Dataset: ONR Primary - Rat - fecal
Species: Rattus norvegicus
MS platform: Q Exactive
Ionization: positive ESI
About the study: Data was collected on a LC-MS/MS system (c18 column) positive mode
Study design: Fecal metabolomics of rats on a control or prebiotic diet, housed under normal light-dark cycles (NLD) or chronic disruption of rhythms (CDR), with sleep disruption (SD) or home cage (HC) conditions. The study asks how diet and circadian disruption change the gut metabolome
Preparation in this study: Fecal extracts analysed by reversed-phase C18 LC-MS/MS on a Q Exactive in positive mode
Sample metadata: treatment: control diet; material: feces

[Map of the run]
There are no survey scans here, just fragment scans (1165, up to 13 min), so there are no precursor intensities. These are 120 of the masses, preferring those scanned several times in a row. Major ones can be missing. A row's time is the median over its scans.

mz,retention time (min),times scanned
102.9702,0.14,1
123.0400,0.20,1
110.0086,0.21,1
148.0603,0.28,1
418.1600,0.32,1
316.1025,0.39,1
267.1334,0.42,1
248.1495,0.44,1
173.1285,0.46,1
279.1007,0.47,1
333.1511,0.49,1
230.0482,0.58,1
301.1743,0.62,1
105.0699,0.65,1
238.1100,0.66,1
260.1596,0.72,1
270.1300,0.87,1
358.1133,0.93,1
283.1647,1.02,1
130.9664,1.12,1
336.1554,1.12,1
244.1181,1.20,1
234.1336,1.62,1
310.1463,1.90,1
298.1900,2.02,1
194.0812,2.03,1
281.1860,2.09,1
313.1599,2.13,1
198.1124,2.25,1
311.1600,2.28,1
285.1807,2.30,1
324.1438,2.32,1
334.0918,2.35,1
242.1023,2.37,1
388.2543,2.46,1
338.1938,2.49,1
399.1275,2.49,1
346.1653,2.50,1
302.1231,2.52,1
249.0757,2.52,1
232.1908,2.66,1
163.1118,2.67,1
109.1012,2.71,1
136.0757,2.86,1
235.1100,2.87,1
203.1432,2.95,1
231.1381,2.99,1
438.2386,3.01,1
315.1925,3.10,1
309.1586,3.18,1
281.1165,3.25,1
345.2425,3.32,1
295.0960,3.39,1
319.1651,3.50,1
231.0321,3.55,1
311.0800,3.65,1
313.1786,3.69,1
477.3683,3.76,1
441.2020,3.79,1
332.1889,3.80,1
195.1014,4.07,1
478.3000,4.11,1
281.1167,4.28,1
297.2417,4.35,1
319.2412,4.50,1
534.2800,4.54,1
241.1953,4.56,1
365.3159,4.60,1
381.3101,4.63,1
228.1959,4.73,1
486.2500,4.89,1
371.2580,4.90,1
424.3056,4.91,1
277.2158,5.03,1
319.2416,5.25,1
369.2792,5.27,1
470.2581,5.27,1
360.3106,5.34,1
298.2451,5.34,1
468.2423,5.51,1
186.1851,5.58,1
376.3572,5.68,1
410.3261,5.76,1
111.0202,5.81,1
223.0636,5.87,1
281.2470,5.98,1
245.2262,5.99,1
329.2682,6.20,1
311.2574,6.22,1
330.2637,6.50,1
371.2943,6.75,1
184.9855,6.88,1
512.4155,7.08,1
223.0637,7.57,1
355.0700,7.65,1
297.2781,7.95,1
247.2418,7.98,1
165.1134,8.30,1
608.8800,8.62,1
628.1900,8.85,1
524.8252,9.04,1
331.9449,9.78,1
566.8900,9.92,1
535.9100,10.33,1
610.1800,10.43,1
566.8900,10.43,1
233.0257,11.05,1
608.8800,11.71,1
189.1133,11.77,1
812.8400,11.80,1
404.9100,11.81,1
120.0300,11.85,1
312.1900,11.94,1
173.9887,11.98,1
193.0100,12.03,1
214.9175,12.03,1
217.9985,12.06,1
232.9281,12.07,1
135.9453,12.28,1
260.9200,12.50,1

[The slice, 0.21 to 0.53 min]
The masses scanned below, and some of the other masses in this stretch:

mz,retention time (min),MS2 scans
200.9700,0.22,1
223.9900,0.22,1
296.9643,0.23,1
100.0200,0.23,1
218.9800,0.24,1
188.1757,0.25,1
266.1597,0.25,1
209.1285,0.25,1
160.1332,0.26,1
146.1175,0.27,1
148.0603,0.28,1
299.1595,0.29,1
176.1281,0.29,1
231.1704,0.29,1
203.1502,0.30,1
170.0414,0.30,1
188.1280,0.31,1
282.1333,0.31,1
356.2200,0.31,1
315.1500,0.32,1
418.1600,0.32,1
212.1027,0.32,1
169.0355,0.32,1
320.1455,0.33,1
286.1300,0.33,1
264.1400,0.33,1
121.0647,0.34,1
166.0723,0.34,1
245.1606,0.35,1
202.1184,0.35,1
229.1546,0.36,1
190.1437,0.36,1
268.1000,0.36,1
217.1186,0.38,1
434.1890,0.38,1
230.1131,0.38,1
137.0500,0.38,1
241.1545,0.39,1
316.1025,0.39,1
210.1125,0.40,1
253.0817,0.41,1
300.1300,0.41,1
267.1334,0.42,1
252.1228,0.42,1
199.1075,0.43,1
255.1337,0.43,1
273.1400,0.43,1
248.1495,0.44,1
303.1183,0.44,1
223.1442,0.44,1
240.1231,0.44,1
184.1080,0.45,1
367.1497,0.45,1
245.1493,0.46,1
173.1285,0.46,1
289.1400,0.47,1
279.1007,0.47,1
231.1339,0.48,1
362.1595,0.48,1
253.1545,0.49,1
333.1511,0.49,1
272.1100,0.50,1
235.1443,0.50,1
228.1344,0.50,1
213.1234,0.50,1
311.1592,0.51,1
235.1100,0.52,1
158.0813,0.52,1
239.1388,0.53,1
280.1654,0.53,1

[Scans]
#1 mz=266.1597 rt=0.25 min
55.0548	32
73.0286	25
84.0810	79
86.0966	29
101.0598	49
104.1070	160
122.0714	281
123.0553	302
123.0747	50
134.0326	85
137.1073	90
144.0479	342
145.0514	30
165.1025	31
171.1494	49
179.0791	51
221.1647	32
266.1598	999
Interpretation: Ion formula probably C11H24NO6+. This spectrum alone may not be enough to confirm it.

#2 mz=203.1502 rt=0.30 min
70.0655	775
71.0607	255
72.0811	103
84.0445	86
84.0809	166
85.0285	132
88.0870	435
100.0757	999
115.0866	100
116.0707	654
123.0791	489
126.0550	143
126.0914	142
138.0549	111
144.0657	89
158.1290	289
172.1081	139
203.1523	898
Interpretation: Losses from the precursor: CH5N to 172.1081, CH3NO to 158.1290. Candidate ion formulas, none certain: C8H19N4O2+ 0.59. If right, neutral C8H18N4O2, [M+H]+. Under C8H19N4O2+: fragment formulas: 172.1081 C7H14N3O2+, 158.1290 C7H16N3O+, 126.0914 C7H12NO+, 116.0707 C5H10NO2+, 115.0866 C5H11N2O+, 100.0757 C5H10NO+, 88.0870 C3H10N3+, 85.0285 C4H5O2+, 84.0809 C5H10N+, 84.0445 C4H6NO+, 72.0811 C4H10N+, 71.0607 C3H7N2+, 70.0655 C4H8N+. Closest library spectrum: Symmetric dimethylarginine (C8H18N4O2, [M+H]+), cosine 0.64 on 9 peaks; too weak to name it. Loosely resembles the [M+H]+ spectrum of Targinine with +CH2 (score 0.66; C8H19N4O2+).

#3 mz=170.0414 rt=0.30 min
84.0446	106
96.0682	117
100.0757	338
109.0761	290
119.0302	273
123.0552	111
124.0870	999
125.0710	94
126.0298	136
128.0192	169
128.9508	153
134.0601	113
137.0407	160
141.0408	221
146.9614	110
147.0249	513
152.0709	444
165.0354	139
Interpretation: Ion formula probably C5H9NNaO4+. This scan alone may not settle the call. Much of the strong signal is not assigned to this ion.

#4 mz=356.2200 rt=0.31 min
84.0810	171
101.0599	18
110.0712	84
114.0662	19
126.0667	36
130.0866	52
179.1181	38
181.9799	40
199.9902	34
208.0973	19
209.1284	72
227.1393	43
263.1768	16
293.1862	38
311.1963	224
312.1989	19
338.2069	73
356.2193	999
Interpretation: C17H30N3O5+; most likely C17H29N3O5 as [M+H]+. No structure assigned. Confidence 0.76. Likely class: Carboxylic acids and derivatives.
Structure candidates for C17H29N3O5 [M+H]+, most likely first:
- NC(CCCCN=C1CNCC(CC=CCC(=O)O)C1CO)C(=O)O (in silico): 15%
- other: 85%
Peaks:
- 356.2193 C17H30N3O5+ precursor
- 338.2069 C17H28N3O4+ loss of H2O
- 311.1963 C16H27N2O4+ loss of CH3NO
- 293.1862 C16H25N2O3+ loss of CH5NO2
- 263.1768 C15H23N2O2+ loss of C2H7NO3
- 227.1393 C11H19N2O3+
- 209.1284 C11H17N2O2+
- 208.0973 C11H14NO3+
- 179.1181 C10H15N2O+
- 130.0866 C6H12NO2+
- 126.0667 C5H8N3O+
- 114.0662 C4H8N3O+
- 110.0712 C5H8N3+
- 101.0599 C5H9O2+
- 84.0810 C5H10N+

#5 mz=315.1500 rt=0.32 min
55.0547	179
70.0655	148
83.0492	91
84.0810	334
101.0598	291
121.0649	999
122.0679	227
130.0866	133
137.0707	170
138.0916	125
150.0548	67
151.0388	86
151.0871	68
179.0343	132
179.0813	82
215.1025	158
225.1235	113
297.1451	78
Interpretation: By mass alone: 151.0871 C8H11N2O+, 138.0916 C8H12NO+, 130.0866 C6H12NO2+, 121.0649 C8H9O+, 101.0598 C5H9O2+, 84.0810 C5H10N+, 83.0492 C5H7O+, 70.0655 C4H8N+, 55.0547 C4H7+.

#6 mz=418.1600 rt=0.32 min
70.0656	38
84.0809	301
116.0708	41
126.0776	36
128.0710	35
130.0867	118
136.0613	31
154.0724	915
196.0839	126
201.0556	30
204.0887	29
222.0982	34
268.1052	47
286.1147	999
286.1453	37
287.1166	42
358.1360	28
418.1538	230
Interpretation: By mass alone: 130.0867 C6H12NO2+, 84.0809 C5H10N+.

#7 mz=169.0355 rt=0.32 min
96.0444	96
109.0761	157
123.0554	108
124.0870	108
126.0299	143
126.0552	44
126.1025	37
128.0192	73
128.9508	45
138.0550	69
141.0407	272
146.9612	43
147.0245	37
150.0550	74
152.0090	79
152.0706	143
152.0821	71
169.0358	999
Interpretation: [M+H]+ of C5H4N4O3; best candidate, uncertain: Uric acid, O=c1[nH]c(=O)c2[nH]c(O)nc2[nH]1.

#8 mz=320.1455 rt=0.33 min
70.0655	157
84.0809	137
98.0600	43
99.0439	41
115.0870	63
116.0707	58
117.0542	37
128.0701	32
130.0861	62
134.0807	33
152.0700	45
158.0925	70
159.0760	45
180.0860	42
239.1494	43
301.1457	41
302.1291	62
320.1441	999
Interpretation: Losses from the precursor: C6H10O5 to 158.0925. Candidate ion formulas, none certain: C12H22N3O7+ 0.81. If right, neutral C12H21N3O7, [M+H]+. Under C12H22N3O7+: assigned product ions: 180.0860 C6H14NO5+, 159.0760 C6H11N2O3+, 158.0925 C6H12N3O2+, 152.0700 C8H10NO2+, 134.0807 C5H12NO3+, 130.0861 C6H12NO2+, 128.0701 C6H10NO2+, 117.0542 C5H9O3+, 116.0707 C5H10NO2+, 115.0870 C5H11N2O+, 99.0439 C5H7O2+, 98.0600 C5H8NO+, 84.0809 C5H10N+, 70.0655 C4H8N+.

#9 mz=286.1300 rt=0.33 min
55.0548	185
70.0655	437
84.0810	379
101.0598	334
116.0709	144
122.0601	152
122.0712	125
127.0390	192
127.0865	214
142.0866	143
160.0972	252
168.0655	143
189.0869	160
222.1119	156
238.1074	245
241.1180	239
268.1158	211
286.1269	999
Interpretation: By mass alone: 160.0972 C7H14NO3+, 142.0866 C7H12NO2+, 127.0390 C6H7O3+, 122.0712 C6H8N3+, 122.0601 C7H8NO+, 116.0709 C5H10NO2+, 101.0598 C5H9O2+, 84.0810 C5H10N+, 70.0655 C4H8N+, 55.0548 C4H7+. Candidate ion formulas, none certain: C14H16N5O2+ 0.17.

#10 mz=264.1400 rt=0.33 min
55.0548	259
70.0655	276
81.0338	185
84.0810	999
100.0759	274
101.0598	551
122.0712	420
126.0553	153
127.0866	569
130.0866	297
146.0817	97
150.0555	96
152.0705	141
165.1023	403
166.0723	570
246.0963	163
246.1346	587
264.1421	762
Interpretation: By mass alone: 146.0817 C6H12NO3+, 100.0759 C5H10NO+, 84.0810 C5H10N+, 81.0338 C5H5O+, 70.0655 C4H8N+, 55.0548 C4H7+.

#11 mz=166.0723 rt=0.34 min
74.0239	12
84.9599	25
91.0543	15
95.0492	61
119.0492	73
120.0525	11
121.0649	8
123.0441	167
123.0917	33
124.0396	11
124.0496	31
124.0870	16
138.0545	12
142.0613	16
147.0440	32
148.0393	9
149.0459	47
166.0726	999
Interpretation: Ion formula probably C6H8N5O+.

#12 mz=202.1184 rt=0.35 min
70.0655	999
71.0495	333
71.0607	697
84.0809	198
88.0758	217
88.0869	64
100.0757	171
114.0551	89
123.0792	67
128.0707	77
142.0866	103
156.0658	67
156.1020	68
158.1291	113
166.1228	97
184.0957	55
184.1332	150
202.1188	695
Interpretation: [M+H]+ of C8H15N3O3; best candidate, uncertain: 2-Oxo-5-(3,3-dimethylguanidine-1-yl)pentanoic acid, CN(C)C(N)=NCCCC(=O)C(=O)O. Confidence 0.58. Likely class: Carboxylic acids and derivatives.
Structure candidates for C8H15N3O3 [M+H]+, most likely first:
- 2-Oxo-5-(3,3-dimethylguanidine-1-yl)pentanoic acid, CN(C)C(N)=NCCCC(=O)C(=O)O: 58%
- 5-(3,3'-dimethylguanidino)-2-oxopentanoate, CN=C(NC)NCCCC(=O)C(=O)O: 33%
- other: 9%
Peaks:
- 202.1188 C8H16N3O3+ precursor
- 158.1291 C7H16N3O+ loss of CO2
- 156.0658 C7H10NO3+ loss of CH6N2
- 142.0866 C7H12NO2+ loss of CH4N2O
- 128.0707 C6H10NO2+ loss of C2H6N2O
- 114.0551 C5H8NO2+ loss of C3H8N2O
- 100.0757 C5H10NO+
- 88.0869 C3H10N3+
- 88.0758 C4H10NO+
- 84.0809 C5H10N+
- 71.0607 C3H7N2+
- 71.0495 C4H7O+
- 70.0655 C4H8N+

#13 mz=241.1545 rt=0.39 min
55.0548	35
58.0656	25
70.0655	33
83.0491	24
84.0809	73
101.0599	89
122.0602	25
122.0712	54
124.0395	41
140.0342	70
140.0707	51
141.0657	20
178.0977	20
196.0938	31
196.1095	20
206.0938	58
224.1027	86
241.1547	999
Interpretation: Ion formula probably C12H21N2O3+. Confidence 0.66.
Peaks:
- 241.1547 C12H21N2O3+ precursor
- 196.1095 C11H16O3+•
- 141.0657 C6H9N2O2+
- 140.0707 C7H10NO2+
- 140.0342 C6H6NO3+
- 124.0395 C6H6NO2+
- 122.0602 C7H8NO+
- 101.0599 C5H9O2+
- 84.0809 C5H10N+
- 83.0491 C5H7O+
- 70.0655 C4H8N+
- 58.0656 C3H8N+
- 55.0548 C4H7+

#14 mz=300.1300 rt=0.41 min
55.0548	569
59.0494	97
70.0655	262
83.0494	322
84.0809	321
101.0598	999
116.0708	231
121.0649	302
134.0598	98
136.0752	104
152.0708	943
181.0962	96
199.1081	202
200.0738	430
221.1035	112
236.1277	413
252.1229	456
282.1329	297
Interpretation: By mass alone: 121.0649 C8H9O+, 116.0708 C5H10NO2+, 101.0598 C5H9O2+, 84.0809 C5H10N+, 83.0494 C5H7O+, 70.0655 C4H8N+, 59.0494 C3H7O+, 55.0548 C4H7+.

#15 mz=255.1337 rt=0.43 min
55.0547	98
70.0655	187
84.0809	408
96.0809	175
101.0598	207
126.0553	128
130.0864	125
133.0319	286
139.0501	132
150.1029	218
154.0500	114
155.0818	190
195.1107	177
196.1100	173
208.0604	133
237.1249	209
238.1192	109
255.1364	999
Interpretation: By mass alone: 155.0818 C7H11N2O2+, 154.0500 C7H8NO3+, 150.1029 C8H12N3+, 139.0501 C6H7N2O2+, 130.0864 C6H12NO2+, 126.0553 C6H8NO2+, 101.0598 C5H9O2+, 96.0809 C6H10N+, 84.0809 C5H10N+, 70.0655 C4H8N+, 55.0547 C4H7+.

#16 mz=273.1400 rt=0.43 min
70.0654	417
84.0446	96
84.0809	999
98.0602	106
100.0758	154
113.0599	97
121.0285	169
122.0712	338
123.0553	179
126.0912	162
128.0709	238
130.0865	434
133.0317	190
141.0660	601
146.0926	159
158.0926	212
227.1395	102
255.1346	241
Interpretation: By mass alone: 158.0926 C6H12N3O2+, 146.0926 C5H12N3O2+, 141.0660 C6H9N2O2+, 130.0865 C6H12NO2+, 128.0709 C6H10NO2+, 100.0758 C5H10NO+, 98.0602 C5H8NO+, 84.0809 C5H10N+, 84.0446 C4H6NO+, 70.0654 C4H8N+.

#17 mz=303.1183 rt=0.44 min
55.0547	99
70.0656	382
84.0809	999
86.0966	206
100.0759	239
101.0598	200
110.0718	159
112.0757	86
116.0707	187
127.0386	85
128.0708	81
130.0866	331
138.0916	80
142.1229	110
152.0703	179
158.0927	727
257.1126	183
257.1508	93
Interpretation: Ion formula probably C12H19N2O7+. Confidence 0.87. Likely class: Carboxylic acids and derivatives.
Peaks:
- 257.1126 C11H17N2O5+ loss of CH2O2
- 152.0703 C8H10NO2+
- 142.1229 C8H16NO+
- 138.0916 C8H12NO+
- 130.0866 C6H12NO2+
- 128.0708 C6H10NO2+
- 127.0386 C6H7O3+
- 116.0707 C5H10NO2+
- 112.0757 C6H10NO+
- 101.0598 C5H9O2+
- 100.0759 C5H10NO+
- 86.0966 C5H12N+
- 84.0809 C5H10N+
- 70.0656 C4H8N+
- 55.0547 C4H7+

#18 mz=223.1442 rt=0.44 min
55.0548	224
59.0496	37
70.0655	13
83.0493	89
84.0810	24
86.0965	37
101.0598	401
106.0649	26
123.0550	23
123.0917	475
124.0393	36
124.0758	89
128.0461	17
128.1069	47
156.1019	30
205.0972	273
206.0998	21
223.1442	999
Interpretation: Ion formula probably C12H19N2O2+. Confidence 0.64.
Peaks:
- 223.1442 C12H19N2O2+ precursor
- 156.1019 C8H14NO2+ loss of C4H5N
- 128.1069 C7H14NO+ loss of C5H5NO
- 124.0758 C7H10NO+ loss of C5H9NO
- 124.0393 C6H6NO2+ loss of C6H13N
- 123.0917 C7H11N2+
- 123.0550 C6H7N2O+
- 106.0649 C7H8N+
- 101.0598 C5H9O2+
- 86.0965 C5H12N+
- 84.0810 C5H10N+
- 83.0493 C5H7O+
- 59.0496 C3H7O+
- 55.0548 C4H7+

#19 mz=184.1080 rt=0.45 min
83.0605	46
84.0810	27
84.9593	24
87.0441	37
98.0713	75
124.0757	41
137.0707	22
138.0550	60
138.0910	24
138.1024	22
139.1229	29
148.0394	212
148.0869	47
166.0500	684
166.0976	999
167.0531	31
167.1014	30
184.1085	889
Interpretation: C8H14N3O2+; most likely C8H13N3O2 as [M+H]+. No structure assigned. Confidence 0.76.
Peaks:
- 184.1085 C8H14N3O2+ precursor
- 166.0976 C8H12N3O+ loss of H2O
- 148.0869 C8H10N3+ loss of 2 H2O
- 138.0550 C7H8NO2+ loss of CH6N2
- 124.0757 C7H10NO+ loss of CH4N2O
- 98.0713 C4H8N3+ loss of C4H6O2
- 83.0605 C4H7N2+

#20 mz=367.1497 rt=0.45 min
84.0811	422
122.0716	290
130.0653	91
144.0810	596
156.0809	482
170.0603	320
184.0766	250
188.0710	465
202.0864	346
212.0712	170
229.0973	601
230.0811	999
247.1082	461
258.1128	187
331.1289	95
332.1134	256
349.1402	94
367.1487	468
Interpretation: [M+H]+ of C17H22N2O7; probably 1-beta-D-Glucopyranosyl-L-tryptophan, NC(Cc1cn(C2OC(CO)C(O)C(O)C2O)c2ccccc12)C(=O)O or a near isomer. Confidence 0.73.
Peaks:
- 367.1487 C17H23N2O7+ precursor
- 349.1402 C17H21N2O6+ loss of H2O
- 332.1134 C17H18NO6+ loss of H2O + NH3
- 331.1289 C17H19N2O5+ loss of 2 H2O
- 258.1128 C15H16NO3+
- 247.1082 C13H15N2O3+
- 230.0811 C13H12NO3+
- 229.0973 C13H13N2O2+
- 202.0864 C12H12NO2+
- 188.0710 C11H10NO2+
- 184.0766 C12H10NO+
- 170.0603 C11H8NO+
- 156.0809 C11H10N+
- 144.0810 C10H10N+
- 130.0653 C9H8N+
- 84.0811 C5H10N+

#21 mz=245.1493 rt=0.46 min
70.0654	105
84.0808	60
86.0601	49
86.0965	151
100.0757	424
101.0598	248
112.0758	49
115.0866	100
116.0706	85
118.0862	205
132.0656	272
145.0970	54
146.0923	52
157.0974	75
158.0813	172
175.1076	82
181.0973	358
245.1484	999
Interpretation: C11H21N2O4+; most likely C11H20N2O4 as [M+H]+. No structure assigned. Confidence 0.76.
Structure candidates for C11H20N2O4 [M+H]+, most likely first:
- CC(C)CC(N)C(=O)N1CC(O)CC1C(=O)O: 8%
- CC(=O)NCCCCC(=O)NCCCC(=O)O (in silico): 5%
- 4-[[2-(butanoylamino)acetyl]amino]-3-methylbutanoic acid, CCCC(=O)NCC(=O)NCC(C)CC(=O)O: 4%
- other: 83%
Peaks:
- 245.1484 C11H21N2O4+ precursor
- 181.0973 C9H13N2O2+
- 175.1076 C7H15N2O3+ loss of C4H6O
- 158.0813 C7H12NO3+ loss of C4H9NO
- 157.0974 C7H13N2O2+ loss of C4H8O2
- 145.0970 C6H13N2O2+
- 132.0656 C5H10NO3+
- 118.0862 C5H12NO2+
- 116.0706 C5H10NO2+
- 115.0866 C5H11N2O+
- 112.0758 C6H10NO+
- 101.0598 C5H9O2+
- 100.0757 C5H10NO+
- 86.0965 C5H12N+
- 86.0601 C4H8NO+
- 84.0808 C5H10N+
- 70.0654 C4H8N+

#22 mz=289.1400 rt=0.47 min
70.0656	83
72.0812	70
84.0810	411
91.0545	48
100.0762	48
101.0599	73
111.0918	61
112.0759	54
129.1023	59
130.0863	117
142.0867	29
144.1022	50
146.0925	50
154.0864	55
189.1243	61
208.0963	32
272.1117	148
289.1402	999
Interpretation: Ion formula C12H21N2O6+; adduct and structure open. Confidence 0.91. Likely class: Carboxylic acids and derivatives. This scan alone may not settle the call.
Peaks:
- 289.1402 C12H21N2O6+ precursor
- 208.0963 C11H14NO3+
- 189.1243 C8H17N2O3+
- 154.0864 C8H12NO2+
- 144.1022 C7H14NO2+
- 142.0867 C7H12NO2+
- 130.0863 C6H12NO2+
- 129.1023 C6H13N2O+
- 112.0759 C6H10NO+
- 111.0918 C6H11N2+
- 101.0599 C5H9O2+
- 100.0762 C5H10NO+
- 91.0545 C7H7+
- 84.0810 C5H10N+
- 72.0812 C4H10N+
- 70.0656 C4H8N+

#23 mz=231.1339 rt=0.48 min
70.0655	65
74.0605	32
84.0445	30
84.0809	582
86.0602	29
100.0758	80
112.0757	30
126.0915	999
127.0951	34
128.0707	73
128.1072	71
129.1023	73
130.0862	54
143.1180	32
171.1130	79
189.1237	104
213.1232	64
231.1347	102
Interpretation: [M+H]+ of C10H18N2O4, probably N,N'-Diacetyl-lysine, CC(=O)NCCCCC(NC(C)=O)C(=O)O. Confidence 0.74. Likely class: Carboxylic acids and derivatives.
Structure candidates for C10H18N2O4 [M+H]+, most likely first:
- N,N'-Diacetyl-lysine, CC(=O)NCCCCC(NC(C)=O)C(=O)O: 74%
- other: 26%
Peaks:
- 231.1347 C10H19N2O4+ precursor
- 213.1232 C10H17N2O3+ loss of H2O
- 189.1237 C8H17N2O3+ loss of C2H2O
- 171.1130 C8H15N2O2+ loss of C2H4O2
- 130.0862 C6H12NO2+
- 129.1023 C6H13N2O+
- 128.1072 C7H14NO+
- 128.0707 C6H10NO2+
- 126.0915 C7H12NO+
- 100.0758 C5H10NO+ (piece *CCCNC(C)=O)
- 84.0809 C5H10N+
- 70.0655 C4H8N+

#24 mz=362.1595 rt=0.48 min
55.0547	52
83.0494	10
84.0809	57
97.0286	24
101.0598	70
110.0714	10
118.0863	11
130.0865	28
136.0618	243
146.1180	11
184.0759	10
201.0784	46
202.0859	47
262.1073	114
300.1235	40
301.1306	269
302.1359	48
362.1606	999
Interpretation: By mass alone: 136.0618 C5H6N5+, 130.0865 C6H12NO2+, 101.0598 C5H9O2+, 97.0286 C5H5O2+, 84.0809 C5H10N+, 55.0547 C4H7+.

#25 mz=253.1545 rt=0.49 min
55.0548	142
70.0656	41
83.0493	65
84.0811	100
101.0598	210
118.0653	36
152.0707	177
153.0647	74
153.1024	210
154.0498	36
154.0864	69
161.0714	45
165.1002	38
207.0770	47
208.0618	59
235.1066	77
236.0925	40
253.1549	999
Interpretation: Ion formula C13H21N2O3+; adduct and structure open. This scan alone may not settle the call. Confidence 0.96.
Peaks:
- 253.1549 C13H21N2O3+ precursor
- 154.0864 C8H12NO2+ loss of C5H9NO
- 154.0498 C7H8NO3+ loss of C6H13N
- 153.1024 C8H13N2O+
- 152.0707 C8H10NO2+
- 118.0653 C8H8N+
- 101.0598 C5H9O2+
- 84.0811 C5H10N+
- 83.0493 C5H7O+
- 70.0656 C4H8N+
- 55.0548 C4H7+

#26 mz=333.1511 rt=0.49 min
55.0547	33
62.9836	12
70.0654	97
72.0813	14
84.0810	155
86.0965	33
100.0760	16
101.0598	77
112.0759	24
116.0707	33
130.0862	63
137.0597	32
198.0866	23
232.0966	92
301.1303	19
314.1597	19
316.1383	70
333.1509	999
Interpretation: Ion formula probably C18H22NO5+. What was isolated is the M+1 isotope of that ion. Confidence 0.52.

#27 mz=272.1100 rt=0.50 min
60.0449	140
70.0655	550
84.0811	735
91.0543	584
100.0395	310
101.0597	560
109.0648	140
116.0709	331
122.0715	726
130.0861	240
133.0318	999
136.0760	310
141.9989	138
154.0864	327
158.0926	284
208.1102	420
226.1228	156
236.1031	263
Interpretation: Ion formula probably C10H19NNaO6+. This ion alone may not settle the call. Confidence 0.76.
Peaks:
- 154.0864 C8H12NO2+
- 136.0760 C8H10NO+
- 130.0861 C6H12NO2+
- 116.0709 C5H10NO2+
- 109.0648 C7H9O+
- 101.0597 C5H9O2+
- 100.0395 C4H6NO2+
- 91.0543 C7H7+
- 84.0811 C5H10N+
- 70.0655 C4H8N+
- 60.0449 C2H6NO+

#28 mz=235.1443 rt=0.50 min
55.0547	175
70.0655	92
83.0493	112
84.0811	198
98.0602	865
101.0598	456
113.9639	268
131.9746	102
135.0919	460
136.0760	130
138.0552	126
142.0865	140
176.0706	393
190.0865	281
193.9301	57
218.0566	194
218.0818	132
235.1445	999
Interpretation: Ion formula probably C13H19N2O2+. This ion alone may not settle the call. Confidence 0.56.
Peaks:
- 235.1445 C13H19N2O2+ precursor
- 190.0865 C11H12NO2+ loss of C2H7N
- 176.0706 C10H10NO2+ loss of C3H9N
- 142.0865 C7H12NO2+ loss of C6H7N
- 138.0552 C7H8NO2+ loss of C6H11N
- 136.0760 C8H10NO+ loss of C5H9NO
- 135.0919 C8H11N2+
- 101.0598 C5H9O2+
- 98.0602 C5H8NO+
- 84.0811 C5H10N+
- 83.0493 C5H7O+
- 70.0655 C4H8N+
- 55.0547 C4H7+

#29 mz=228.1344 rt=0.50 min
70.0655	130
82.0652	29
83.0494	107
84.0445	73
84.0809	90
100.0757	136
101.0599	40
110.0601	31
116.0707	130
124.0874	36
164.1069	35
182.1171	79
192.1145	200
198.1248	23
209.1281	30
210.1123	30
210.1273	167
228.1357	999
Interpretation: Ion formula probably C10H18N3O3+. This ion alone may not settle the call. Confidence 0.87.
Peaks:
- 228.1357 C10H18N3O3+ precursor
- 198.1248 C9H16N3O2+ loss of CH2O
- 124.0874 C6H10N3+
- 116.0707 C5H10NO2+
- 110.0601 C6H8NO+
- 101.0599 C5H9O2+
- 100.0757 C5H10NO+
- 84.0809 C5H10N+
- 84.0445 C4H6NO+
- 83.0494 C5H7O+
- 82.0652 C5H8N+
- 70.0655 C4H8N+

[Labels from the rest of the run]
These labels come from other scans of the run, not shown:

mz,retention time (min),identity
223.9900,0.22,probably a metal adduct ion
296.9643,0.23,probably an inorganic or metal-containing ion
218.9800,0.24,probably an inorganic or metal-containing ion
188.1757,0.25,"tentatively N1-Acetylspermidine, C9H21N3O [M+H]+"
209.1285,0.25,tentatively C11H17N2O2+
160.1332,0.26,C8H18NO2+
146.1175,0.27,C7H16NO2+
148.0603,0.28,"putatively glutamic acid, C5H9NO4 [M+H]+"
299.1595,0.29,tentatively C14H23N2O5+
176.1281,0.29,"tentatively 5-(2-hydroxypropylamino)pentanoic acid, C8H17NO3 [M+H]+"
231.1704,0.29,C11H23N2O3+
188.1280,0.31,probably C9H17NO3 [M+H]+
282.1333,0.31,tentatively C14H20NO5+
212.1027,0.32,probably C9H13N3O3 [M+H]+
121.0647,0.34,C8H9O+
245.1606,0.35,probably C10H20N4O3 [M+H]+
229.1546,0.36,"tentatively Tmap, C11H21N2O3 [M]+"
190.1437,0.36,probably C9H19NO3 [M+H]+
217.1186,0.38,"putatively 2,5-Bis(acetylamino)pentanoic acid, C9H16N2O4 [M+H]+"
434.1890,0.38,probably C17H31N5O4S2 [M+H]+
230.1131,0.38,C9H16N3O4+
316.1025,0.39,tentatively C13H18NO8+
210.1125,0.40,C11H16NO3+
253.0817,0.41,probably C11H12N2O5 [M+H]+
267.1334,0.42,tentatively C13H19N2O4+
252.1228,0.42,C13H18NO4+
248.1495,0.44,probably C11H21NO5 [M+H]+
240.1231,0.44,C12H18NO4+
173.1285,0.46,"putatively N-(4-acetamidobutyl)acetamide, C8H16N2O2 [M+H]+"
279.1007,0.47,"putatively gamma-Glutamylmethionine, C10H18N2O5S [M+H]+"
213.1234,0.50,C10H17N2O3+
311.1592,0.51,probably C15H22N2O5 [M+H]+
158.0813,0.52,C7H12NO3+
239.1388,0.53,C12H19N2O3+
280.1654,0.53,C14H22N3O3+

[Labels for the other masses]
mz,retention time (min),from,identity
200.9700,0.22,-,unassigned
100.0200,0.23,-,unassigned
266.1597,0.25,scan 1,tentatively C11H24NO6+
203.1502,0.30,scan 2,unassigned
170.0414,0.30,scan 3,tentatively C5H9NNaO4+ (the spectrum may be mixed)
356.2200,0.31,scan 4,probably C17H29N3O5 [M+H]+
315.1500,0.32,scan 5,unassigned
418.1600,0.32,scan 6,unassigned
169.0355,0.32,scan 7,"tentatively Uric acid, C5H4N4O3 [M+H]+"
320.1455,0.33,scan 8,unassigned
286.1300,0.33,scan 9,unassigned
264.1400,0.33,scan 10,unassigned
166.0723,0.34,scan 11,tentatively C6H8N5O+
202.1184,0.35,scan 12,"tentatively 2-Oxo-5-(3,3-dimethylguanidine-1-yl)pentanoic acid, C8H15N3O3 [M+H]+"
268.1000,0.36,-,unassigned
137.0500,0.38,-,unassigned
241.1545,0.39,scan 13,tentatively C12H21N2O3+
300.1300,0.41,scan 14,unassigned
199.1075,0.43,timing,"probably [M+H-H2O]+ of the molecule that gives 217.1186 (putatively 2,5-Bis(acetylamino)pentanoic acid)"
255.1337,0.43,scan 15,unassigned
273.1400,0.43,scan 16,unassigned
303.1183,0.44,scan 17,tentatively C12H19N2O7+
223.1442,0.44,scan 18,tentatively C12H19N2O2+
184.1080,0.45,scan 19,probably C8H13N3O2 [M+H]+
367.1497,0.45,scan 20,"likely 1-beta-D-Glucopyranosyl-L-tryptophan or an isomer, C17H22N2O7 [M+H]+"
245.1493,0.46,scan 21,probably C11H20N2O4 [M+H]+
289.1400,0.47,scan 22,probably C12H21N2O6+
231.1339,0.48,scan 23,"likely N,N'-Diacetyl-lysine, C10H18N2O4 [M+H]+"
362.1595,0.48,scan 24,unassigned
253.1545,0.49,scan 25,probably C13H21N2O3+
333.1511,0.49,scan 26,perhaps an isotope peak of C18H22NO5+
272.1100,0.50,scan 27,tentatively C10H19NNaO6+
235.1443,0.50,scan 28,tentatively C13H19N2O2+
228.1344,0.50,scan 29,tentatively C10H18N3O3+
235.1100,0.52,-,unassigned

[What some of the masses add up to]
- At 0.38 min, 2 masses probably come from one molecule, putatively 2,5-Bis(acetylamino)pentanoic acid (C9H16N2O4): 217.1186 [M+H]+ and 199.1075 [M+H-H2O]+.